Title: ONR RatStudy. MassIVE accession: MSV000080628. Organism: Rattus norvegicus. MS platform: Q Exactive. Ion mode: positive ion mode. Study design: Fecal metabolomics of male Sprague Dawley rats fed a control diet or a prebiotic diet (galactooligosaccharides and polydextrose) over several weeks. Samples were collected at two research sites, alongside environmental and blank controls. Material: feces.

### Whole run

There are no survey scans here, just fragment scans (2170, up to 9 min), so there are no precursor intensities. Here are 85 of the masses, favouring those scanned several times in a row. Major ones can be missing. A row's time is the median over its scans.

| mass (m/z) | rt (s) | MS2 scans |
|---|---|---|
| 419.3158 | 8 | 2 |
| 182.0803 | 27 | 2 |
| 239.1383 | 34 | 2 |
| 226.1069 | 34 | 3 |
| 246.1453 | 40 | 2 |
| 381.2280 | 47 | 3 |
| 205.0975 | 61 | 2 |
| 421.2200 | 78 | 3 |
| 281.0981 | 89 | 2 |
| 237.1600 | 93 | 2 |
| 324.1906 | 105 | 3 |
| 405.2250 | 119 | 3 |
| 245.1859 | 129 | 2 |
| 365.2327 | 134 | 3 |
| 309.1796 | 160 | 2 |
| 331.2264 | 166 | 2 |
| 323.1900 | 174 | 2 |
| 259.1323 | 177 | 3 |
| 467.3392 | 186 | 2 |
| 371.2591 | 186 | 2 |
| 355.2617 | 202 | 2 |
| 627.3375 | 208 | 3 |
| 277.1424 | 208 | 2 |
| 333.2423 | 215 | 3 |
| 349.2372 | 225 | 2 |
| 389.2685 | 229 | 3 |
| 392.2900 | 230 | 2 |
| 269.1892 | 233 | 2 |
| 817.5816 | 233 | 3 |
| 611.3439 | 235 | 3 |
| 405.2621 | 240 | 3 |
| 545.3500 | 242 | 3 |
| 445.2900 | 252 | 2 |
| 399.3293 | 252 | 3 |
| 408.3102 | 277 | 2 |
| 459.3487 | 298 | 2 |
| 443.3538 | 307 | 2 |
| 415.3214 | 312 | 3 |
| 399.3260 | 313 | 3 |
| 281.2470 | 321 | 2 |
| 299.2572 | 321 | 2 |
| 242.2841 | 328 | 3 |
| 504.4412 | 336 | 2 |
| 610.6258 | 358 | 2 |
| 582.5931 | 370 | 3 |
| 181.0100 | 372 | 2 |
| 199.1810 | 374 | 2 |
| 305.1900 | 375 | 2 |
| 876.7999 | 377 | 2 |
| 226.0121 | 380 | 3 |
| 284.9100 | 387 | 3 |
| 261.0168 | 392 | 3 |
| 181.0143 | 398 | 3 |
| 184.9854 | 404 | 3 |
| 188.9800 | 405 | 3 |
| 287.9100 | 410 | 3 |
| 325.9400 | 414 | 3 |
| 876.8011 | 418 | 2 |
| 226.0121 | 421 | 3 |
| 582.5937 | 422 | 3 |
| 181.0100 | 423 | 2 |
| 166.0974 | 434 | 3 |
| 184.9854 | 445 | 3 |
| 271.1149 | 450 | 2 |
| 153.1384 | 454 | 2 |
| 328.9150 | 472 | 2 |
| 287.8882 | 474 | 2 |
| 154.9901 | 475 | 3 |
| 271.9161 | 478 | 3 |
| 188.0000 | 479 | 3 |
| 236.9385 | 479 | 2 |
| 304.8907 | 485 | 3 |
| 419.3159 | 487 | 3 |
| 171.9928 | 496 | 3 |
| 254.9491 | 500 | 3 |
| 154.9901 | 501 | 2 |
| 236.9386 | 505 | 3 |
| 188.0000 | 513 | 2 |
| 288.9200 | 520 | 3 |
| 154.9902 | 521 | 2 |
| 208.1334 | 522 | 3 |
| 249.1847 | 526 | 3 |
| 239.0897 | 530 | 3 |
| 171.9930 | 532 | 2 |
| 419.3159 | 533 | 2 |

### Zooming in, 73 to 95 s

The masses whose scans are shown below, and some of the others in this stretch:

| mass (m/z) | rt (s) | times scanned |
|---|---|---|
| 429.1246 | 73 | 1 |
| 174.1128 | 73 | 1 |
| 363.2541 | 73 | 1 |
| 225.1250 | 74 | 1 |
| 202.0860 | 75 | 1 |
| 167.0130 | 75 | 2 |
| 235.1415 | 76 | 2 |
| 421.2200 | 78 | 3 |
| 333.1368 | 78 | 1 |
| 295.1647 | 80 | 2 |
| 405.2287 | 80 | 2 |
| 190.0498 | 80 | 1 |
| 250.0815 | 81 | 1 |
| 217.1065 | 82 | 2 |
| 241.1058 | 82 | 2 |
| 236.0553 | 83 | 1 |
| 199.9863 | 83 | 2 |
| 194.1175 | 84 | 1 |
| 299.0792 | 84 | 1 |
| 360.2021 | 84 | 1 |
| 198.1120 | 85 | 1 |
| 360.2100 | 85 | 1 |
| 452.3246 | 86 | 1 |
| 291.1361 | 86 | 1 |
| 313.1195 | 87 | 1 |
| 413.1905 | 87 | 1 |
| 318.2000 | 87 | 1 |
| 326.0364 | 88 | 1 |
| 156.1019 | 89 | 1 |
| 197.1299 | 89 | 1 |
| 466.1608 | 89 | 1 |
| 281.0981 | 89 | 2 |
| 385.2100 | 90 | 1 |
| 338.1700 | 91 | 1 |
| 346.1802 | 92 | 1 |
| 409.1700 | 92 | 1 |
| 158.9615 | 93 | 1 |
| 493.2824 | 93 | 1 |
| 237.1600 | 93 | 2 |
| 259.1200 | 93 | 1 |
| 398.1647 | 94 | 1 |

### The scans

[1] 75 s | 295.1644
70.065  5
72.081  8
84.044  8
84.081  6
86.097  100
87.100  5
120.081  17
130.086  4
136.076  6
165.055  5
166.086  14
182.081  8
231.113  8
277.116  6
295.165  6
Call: [M+H]+ of C15H22N2O4; a weak lead is H-Leu-Tyr-OH, CC(C)CC(N)C(=O)NC(Cc1ccc(O)cc1)C(=O)O or something close to it. Confidence 0.55. Likely class: Carboxylic acids and derivatives.
Peak assignments:
  70.065: C4H8N+
  72.081: C4H10N+
  84.044: C4H6NO+
  84.081: C5H10N+
  86.097: C5H12N+
  120.081: C8H10N+
  130.086: C6H12NO2+
  136.076: C8H10NO+
  165.055: C9H9O3+
  166.086: C9H12NO2+
  182.081: C9H12NO3+
  231.113: C13H15N2O2+
  295.165: precursor

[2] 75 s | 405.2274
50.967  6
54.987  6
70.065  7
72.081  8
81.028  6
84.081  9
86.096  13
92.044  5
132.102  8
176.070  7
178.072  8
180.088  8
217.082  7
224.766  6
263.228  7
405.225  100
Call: Ion formula probably C24H29N4O2+. This scan alone may not settle the call. Confidence 0.65.
Peak assignments:
  70.065: C4H8N+
  72.081: C4H10N+
  84.081: C5H10N+
  86.096: C5H12N+
  132.102: C6H14NO2+
  176.070: C10H10NO2+
  180.088: C9H12N2O2+•
  405.225: precursor
Candidates for C24H28N4O2 [M+H]+, with the chance of each:
  CCCN1CC=C2C(C#N)(C#N)C(N)=C(C)C(c3ccc(C(=O)OC)cc3)C2(C)C1 (31%)
  other (69%)

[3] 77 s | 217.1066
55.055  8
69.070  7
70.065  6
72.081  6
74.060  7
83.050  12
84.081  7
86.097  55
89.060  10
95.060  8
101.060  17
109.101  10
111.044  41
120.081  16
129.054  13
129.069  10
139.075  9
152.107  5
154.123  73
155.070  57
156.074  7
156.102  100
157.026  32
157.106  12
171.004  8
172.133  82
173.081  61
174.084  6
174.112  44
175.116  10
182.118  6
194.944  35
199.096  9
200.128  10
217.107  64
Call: Ion formula probably C9H14N4NaO+. This scan alone may not settle the call.

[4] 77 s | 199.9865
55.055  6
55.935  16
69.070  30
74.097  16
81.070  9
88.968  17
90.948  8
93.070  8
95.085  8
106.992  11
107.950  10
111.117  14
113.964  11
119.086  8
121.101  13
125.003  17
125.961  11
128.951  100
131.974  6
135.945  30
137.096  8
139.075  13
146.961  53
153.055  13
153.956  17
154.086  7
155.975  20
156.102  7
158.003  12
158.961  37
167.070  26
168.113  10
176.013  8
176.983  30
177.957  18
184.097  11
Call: Reads as inorganic or metal-containing ion. Confidence 0.80.

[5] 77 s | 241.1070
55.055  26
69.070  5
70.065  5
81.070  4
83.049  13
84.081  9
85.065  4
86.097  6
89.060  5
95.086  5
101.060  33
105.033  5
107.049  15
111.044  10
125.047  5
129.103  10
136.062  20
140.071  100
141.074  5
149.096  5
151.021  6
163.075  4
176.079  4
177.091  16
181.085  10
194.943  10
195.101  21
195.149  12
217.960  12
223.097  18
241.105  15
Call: Ion formula probably C12H17O5+.

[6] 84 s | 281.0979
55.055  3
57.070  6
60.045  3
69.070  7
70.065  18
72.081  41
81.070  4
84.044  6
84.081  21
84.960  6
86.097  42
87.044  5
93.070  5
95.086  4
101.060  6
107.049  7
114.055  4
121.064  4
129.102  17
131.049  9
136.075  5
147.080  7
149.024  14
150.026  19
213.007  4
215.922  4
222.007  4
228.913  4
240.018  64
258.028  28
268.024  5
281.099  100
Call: By mass alone: 114.055 C5H8NO2+, 95.086 C7H11+, 93.070 C7H9+, 87.044 C4H7O2+, 84.044 C4H6NO+, 81.070 C6H9+, 72.081 C4H10N+, 70.065 C4H8N+, 69.070 C5H9+, 57.070 C4H9+, 55.055 C4H7+. Commonly read as 70.065 (proline immonium), though other structures fit. Formula: undetermined. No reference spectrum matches.

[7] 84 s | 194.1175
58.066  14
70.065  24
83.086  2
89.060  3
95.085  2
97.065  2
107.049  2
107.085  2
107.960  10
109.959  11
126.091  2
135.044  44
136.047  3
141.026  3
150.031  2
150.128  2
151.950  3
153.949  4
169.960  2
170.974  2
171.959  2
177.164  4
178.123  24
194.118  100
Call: Likely formula C11H15NO2 ([M+H]+, ion C11H16NO2+). Confidence 0.90.
Peak assignments:
  58.066: C3H8N+
  70.065: C4H8N+
  83.086: C6H11+
  95.085: C7H11+ (C4H5NO2 lost)
  97.065: C6H9O+ (C5H7NO lost)
  107.049: C7H7O+ (C4H9NO lost)
  107.085: C8H11+ (C3H5NO2 lost)
  126.091: C7H12NO+ (C4H4O lost)
  135.044: C8H7O2+ (C3H9N lost)
  150.128: C10H16N+ (CO2 lost)
  194.118: precursor

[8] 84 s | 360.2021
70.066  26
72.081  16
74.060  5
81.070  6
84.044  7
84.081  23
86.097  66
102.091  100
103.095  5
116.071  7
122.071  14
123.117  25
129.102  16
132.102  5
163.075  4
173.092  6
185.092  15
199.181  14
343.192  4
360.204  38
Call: By mass alone: 123.117 C9H15+, 116.071 C5H10NO2+, 86.097 C5H12N+, 84.081 C5H10N+, 84.044 C4H6NO+, 81.070 C6H9+, 72.081 C4H10N+, 70.066 C4H8N+. Commonly read as 86.097 (leucine or isoleucine immonium), 84.081 (lysine or pipecolate immonium), 70.066 (proline immonium), though other structures fit. Formula: undetermined. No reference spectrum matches.

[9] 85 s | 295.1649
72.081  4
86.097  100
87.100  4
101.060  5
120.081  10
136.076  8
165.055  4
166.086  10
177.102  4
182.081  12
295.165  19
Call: [M+H]+ of C15H22N2O4; a weak lead is H-Leu-Tyr-OH, CC(C)CC(N)C(=O)NC(Cc1ccc(O)cc1)C(=O)O or something close to it. Confidence 0.62. Likely class: Carboxylic acids and derivatives.
Peak assignments:
  72.081: C4H10N+
  86.097: C5H12N+
  101.060: C5H9O2+
  120.081: C8H10N+
  136.076: C8H10NO+
  165.055: C9H9O3+
  166.086: C9H12NO2+
  177.102: C10H13N2O+
  182.081: C9H12NO3+
  295.165: precursor

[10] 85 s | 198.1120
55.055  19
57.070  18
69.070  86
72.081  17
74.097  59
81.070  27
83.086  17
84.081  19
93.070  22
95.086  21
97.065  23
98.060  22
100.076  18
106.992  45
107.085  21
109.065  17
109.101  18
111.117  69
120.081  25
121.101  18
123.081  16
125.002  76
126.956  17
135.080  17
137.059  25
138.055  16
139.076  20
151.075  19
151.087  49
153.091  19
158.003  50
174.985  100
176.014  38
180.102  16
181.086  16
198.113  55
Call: Ion formula probably C10H16NO3+. Confidence 0.78.
Peak assignments:
  55.055: C4H7+
  57.070: C4H9+
  69.070: C5H9+
  72.081: C4H10N+
  74.097: C4H12N+
  81.070: C6H9+
  83.086: C6H11+
  84.081: C5H10N+
  93.070: C7H9+
  95.086: C7H11+
  97.065: C6H9O+
  98.060: C5H8NO+
  100.076: C5H10NO+ (C5H6O2 lost)
  107.085: C8H11+ (C2H5NO3 lost)
  109.065: C7H9O+ (C3H7NO2 lost)
  109.101: C8H13+ (C2H3NO3 lost)
  111.117: C8H15+ (C2HNO3 lost)
  120.081: C8H10N+ (C2H6O3 lost)
  123.081: C8H11O+ (C2H5NO2 lost)
  135.080: C9H11O+ (CH5NO2 lost)
  137.059: C8H9O2+ (C2H7NO lost)
  138.055: C7H8NO2+ (C3H8O lost)
  139.076: C8H11O2+ (C2H5NO lost)
  151.075: C9H11O2+ (CH5NO lost)
  153.091: C9H13O2+ (CH3NO lost)
  180.102: C10H14NO2+ (H2O lost)
  181.086: C10H13O3+ (NH3 lost)
  198.113: precursor

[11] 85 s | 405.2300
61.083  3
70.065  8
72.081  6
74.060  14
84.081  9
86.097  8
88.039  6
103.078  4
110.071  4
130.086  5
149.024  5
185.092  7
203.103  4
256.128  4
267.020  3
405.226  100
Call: Tentatively CCCN1CC=C2C(C#N)(C#N)C(N)=C(C)C(c3ccc(C(=O)OC)cc3)C2(C)C1 (C24H28N4O2, [M+H]+). This scan alone may not settle the call. Confidence 0.54.
Peak assignments:
  70.065: C4H8N+
  72.081: C4H10N+
  74.060: C3H8NO+
  84.081: C5H10N+
  86.097: C5H12N+
  88.039: C3H6NO2+
  110.071: C5H8N3+
  130.086: C6H12NO2+
  405.226: precursor
Candidates for C24H28N4O2 [M+H]+, with the chance of each:
  CCCN1CC=C2C(C#N)(C#N)C(N)=C(C)C(c3ccc(C(=O)OC)cc3)C2(C)C1 (54%)
  other (46%)

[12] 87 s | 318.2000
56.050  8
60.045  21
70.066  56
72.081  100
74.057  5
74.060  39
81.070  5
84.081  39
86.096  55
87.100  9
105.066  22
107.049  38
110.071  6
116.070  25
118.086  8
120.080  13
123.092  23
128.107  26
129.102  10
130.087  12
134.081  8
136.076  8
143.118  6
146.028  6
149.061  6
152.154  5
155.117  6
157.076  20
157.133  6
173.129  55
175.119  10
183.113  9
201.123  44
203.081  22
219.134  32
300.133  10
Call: Ion formula probably C14H28N3O5+. Confidence 0.56.
Peak assignments:
  56.050: C3H6N+
  60.045: C2H6NO+
  70.066: C4H8N+
  72.081: C4H10N+
  74.060: C3H8NO+
  81.070: C6H9+
  84.081: C5H10N+
  86.096: C5H12N+
  105.066: C3H9N2O2+
  107.049: C7H7O+
  110.071: C5H8N3+
  116.070: C5H10NO2+
  118.086: C5H12NO2+
  120.080: C8H10N+
  123.092: C7H11N2+
  128.107: C7H14NO+
  129.102: C6H13N2O+
  130.087: C6H12NO2+
  134.081: C5H12NO3+
  136.076: C8H10NO+
  143.118: C7H15N2O+
  155.117: C8H15N2O+
  157.076: C10H9N2+
  157.133: C8H17N2O+
  173.129: C8H17N2O2+
  183.113: C9H15N2O2+
  201.123: C9H17N2O3+
  219.134: C9H19N2O4+ (C5H9NO lost)
Candidates for C14H27N3O5 [M+H]+, with the chance of each:
  Ser-Ile-Val, CCC(C)C(NC(=O)C(N)CO)C(=O)NC(C(=O)O)C(C)C (22%)
  Val-Ser-Ile, CCC(C)C(NC(=O)C(CO)NC(=O)C(N)C(C)C)C(=O)O (5%)
  Ser-Leu-Val, CC(C)CC(NC(=O)C(N)CO)C(=O)NC(C(=O)O)C(C)C (5%)
  Val-Ile-Ser, CCC(C)C(NC(=O)C(N)C(C)C)C(=O)NC(CO)C(=O)O (4%)
  Val-Leu-Ser, CC(C)CC(NC(=O)C(N)C(C)C)C(=O)NC(CO)C(=O)O (3%)
  other (61%)

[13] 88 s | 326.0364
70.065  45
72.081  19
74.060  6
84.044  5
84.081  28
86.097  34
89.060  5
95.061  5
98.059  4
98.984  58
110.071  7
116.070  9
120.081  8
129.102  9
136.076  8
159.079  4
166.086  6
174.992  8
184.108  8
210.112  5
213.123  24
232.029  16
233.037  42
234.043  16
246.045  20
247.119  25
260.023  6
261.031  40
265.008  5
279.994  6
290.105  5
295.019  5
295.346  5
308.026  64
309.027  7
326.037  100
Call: Ion formula probably C11H12N5O3S2+. Confidence 0.56.
Peak assignments:
  70.065: C4H8N+
  74.060: C3H8NO+
  84.044: C4H6NO+
  95.061: C5H7N2+
  98.059: C5H8NO+
  110.071: C5H8N3+
  120.081: C8H10N+
  136.076: C8H10NO+
  166.086: C9H12NO2+
  232.029: C9H6N5OS+ (C2H6O2S lost)
  234.043: C9H8N5OS+ (C2H4O2S lost)
  246.045: C10H8N5OS+ (CH4O2S lost)
  260.023: C10H6N5O2S+
  261.031: C10H7N5O2S+•
  279.994: C9H6N5O2S2+ (C2H6O lost)
  308.026: C11H10N5O2S2+ (H2O lost)
  326.037: precursor
Candidates for C11H11N5O3S2 [M+H]+, with the chance of each:
  Urothion, CSc1c(C(O)CO)sc2nc3nc(N)[nH]c(=O)c3nc12 (39%)
  other (61%)

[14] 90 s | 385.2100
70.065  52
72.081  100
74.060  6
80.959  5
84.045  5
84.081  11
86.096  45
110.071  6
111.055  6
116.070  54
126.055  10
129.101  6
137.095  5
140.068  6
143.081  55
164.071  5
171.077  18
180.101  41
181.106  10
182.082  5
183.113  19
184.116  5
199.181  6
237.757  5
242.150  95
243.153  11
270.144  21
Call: By mass alone: 116.070 C5H10NO2+, 111.055 C5H7N2O+, 86.096 C5H12N+, 84.081 C5H10N+, 84.045 C4H6NO+, 74.060 C3H8NO+, 72.081 C4H10N+, 70.065 C4H8N+. Commonly read as 86.096 (leucine or isoleucine immonium), 70.065 (proline immonium), though other structures fit. Formula: undetermined. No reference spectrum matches.

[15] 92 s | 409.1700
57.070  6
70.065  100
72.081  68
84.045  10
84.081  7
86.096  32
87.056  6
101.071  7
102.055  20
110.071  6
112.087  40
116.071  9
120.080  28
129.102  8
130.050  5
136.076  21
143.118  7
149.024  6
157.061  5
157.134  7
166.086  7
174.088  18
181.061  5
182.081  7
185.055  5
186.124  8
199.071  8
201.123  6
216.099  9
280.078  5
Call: By mass alone: 143.118 C7H15N2O+, 130.050 C5H8NO3+, 120.080 C8H10N+, 116.071 C5H10NO2+, 102.055 C4H8NO2+, 101.071 C4H9N2O+, 87.056 C3H7N2O+, 86.096 C5H12N+, 84.081 C5H10N+, 84.045 C4H6NO+, 72.081 C4H10N+, 70.065 C4H8N+, 57.070 C4H9+. Commonly read as 120.080 (phenylalanine immonium), 86.096 (leucine or isoleucine immonium), 70.065 (proline immonium), though other structures fit. Formula: undetermined. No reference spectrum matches.

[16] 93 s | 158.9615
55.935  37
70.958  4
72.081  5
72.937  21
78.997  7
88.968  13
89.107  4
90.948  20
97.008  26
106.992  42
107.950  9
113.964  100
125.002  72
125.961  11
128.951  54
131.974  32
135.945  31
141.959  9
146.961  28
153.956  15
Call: Reads as salt cluster ion. Confidence 0.80.

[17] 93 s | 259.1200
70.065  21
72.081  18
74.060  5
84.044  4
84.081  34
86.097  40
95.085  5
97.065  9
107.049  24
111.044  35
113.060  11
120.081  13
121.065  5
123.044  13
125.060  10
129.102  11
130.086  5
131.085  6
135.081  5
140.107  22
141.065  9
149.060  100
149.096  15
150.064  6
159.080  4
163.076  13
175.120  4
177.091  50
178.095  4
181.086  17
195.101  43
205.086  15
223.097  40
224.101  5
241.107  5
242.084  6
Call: Candidate ion formulas, none certain: C13H15N4O2+, score 0.60. Top candidate: [M+H]+ of C13H14N4O2. Assuming C13H15N4O2+: fragments: 241.107 C13H13N4O+, 223.097 C13H11N4+, 177.091 C11H13O2+, 163.076 C10H11O2+, 159.080 C11H11O+, 149.096 C10H13O+, 149.060 C9H9O2+, 141.065 C6H9N2O2+, 135.081 C9H11O+, 131.085 C10H11+, 125.060 C7H9O2+, 123.044 C7H7O2+, 121.065 C8H9O+, 120.081 C8H10N+, 113.060 C6H9O2+, 111.044 C6H7O2+, 107.049 C7H7O+, 97.065 C6H9O+, 95.085 C7H11+, 84.081 C5H10N+, 84.044 C4H6NO+, 74.060 C3H8NO+, 72.081 C4H10N+, 70.065 C4H8N+. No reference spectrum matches.

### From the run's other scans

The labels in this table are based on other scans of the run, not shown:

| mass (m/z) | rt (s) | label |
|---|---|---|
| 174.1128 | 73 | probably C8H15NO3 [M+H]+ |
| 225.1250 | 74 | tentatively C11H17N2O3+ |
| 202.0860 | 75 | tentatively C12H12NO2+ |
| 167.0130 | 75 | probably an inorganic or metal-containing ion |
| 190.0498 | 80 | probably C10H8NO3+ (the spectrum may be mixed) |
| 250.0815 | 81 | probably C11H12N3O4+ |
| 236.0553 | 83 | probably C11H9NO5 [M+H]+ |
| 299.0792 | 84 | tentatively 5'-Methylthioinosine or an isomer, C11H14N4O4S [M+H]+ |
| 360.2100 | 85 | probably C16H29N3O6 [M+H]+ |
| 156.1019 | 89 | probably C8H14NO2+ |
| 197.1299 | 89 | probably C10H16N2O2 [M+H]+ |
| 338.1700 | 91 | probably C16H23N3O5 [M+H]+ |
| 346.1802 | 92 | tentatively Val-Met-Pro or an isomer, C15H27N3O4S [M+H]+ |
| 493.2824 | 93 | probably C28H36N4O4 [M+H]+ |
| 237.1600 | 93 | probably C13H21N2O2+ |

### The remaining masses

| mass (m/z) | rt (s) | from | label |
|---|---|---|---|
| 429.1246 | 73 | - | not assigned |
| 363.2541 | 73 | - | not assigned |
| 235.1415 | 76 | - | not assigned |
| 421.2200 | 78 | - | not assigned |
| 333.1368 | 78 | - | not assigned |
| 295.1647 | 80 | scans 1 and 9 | tentatively H-Leu-Tyr-OH or an isomer, C15H22N2O4 [M+H]+ |
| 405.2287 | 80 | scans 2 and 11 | tentatively CCCN1CC=C2C(C#N)(C#N)C(N)=C(C)C(c3ccc(C(=O)OC)cc3)C2(C)C1, C24H28N4O2 [M+H]+ |
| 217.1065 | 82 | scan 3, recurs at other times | tentatively C9H14N4NaO+ (perhaps background, or a peak's tail) |
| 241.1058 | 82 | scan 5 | tentatively C12H17O5+ |
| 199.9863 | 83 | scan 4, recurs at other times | probably an inorganic or metal-containing ion (perhaps background, or a peak's tail) |
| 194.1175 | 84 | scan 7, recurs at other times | probably C11H15NO2 [M+H]+ (perhaps background, or a peak's tail) |
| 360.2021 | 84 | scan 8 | not assigned |
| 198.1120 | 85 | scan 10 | tentatively C10H16NO3+ |
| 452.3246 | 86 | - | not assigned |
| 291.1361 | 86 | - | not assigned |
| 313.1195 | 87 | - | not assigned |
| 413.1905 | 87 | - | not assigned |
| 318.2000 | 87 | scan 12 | tentatively C14H28N3O5+ |
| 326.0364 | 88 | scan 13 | tentatively C11H12N5O3S2+ |
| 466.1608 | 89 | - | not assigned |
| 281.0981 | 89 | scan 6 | not assigned |
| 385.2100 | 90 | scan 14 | not assigned |
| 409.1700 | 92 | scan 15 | not assigned |
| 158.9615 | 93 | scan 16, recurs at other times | probably a salt cluster ion (perhaps background, or a peak's tail) |
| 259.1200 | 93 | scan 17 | not assigned |
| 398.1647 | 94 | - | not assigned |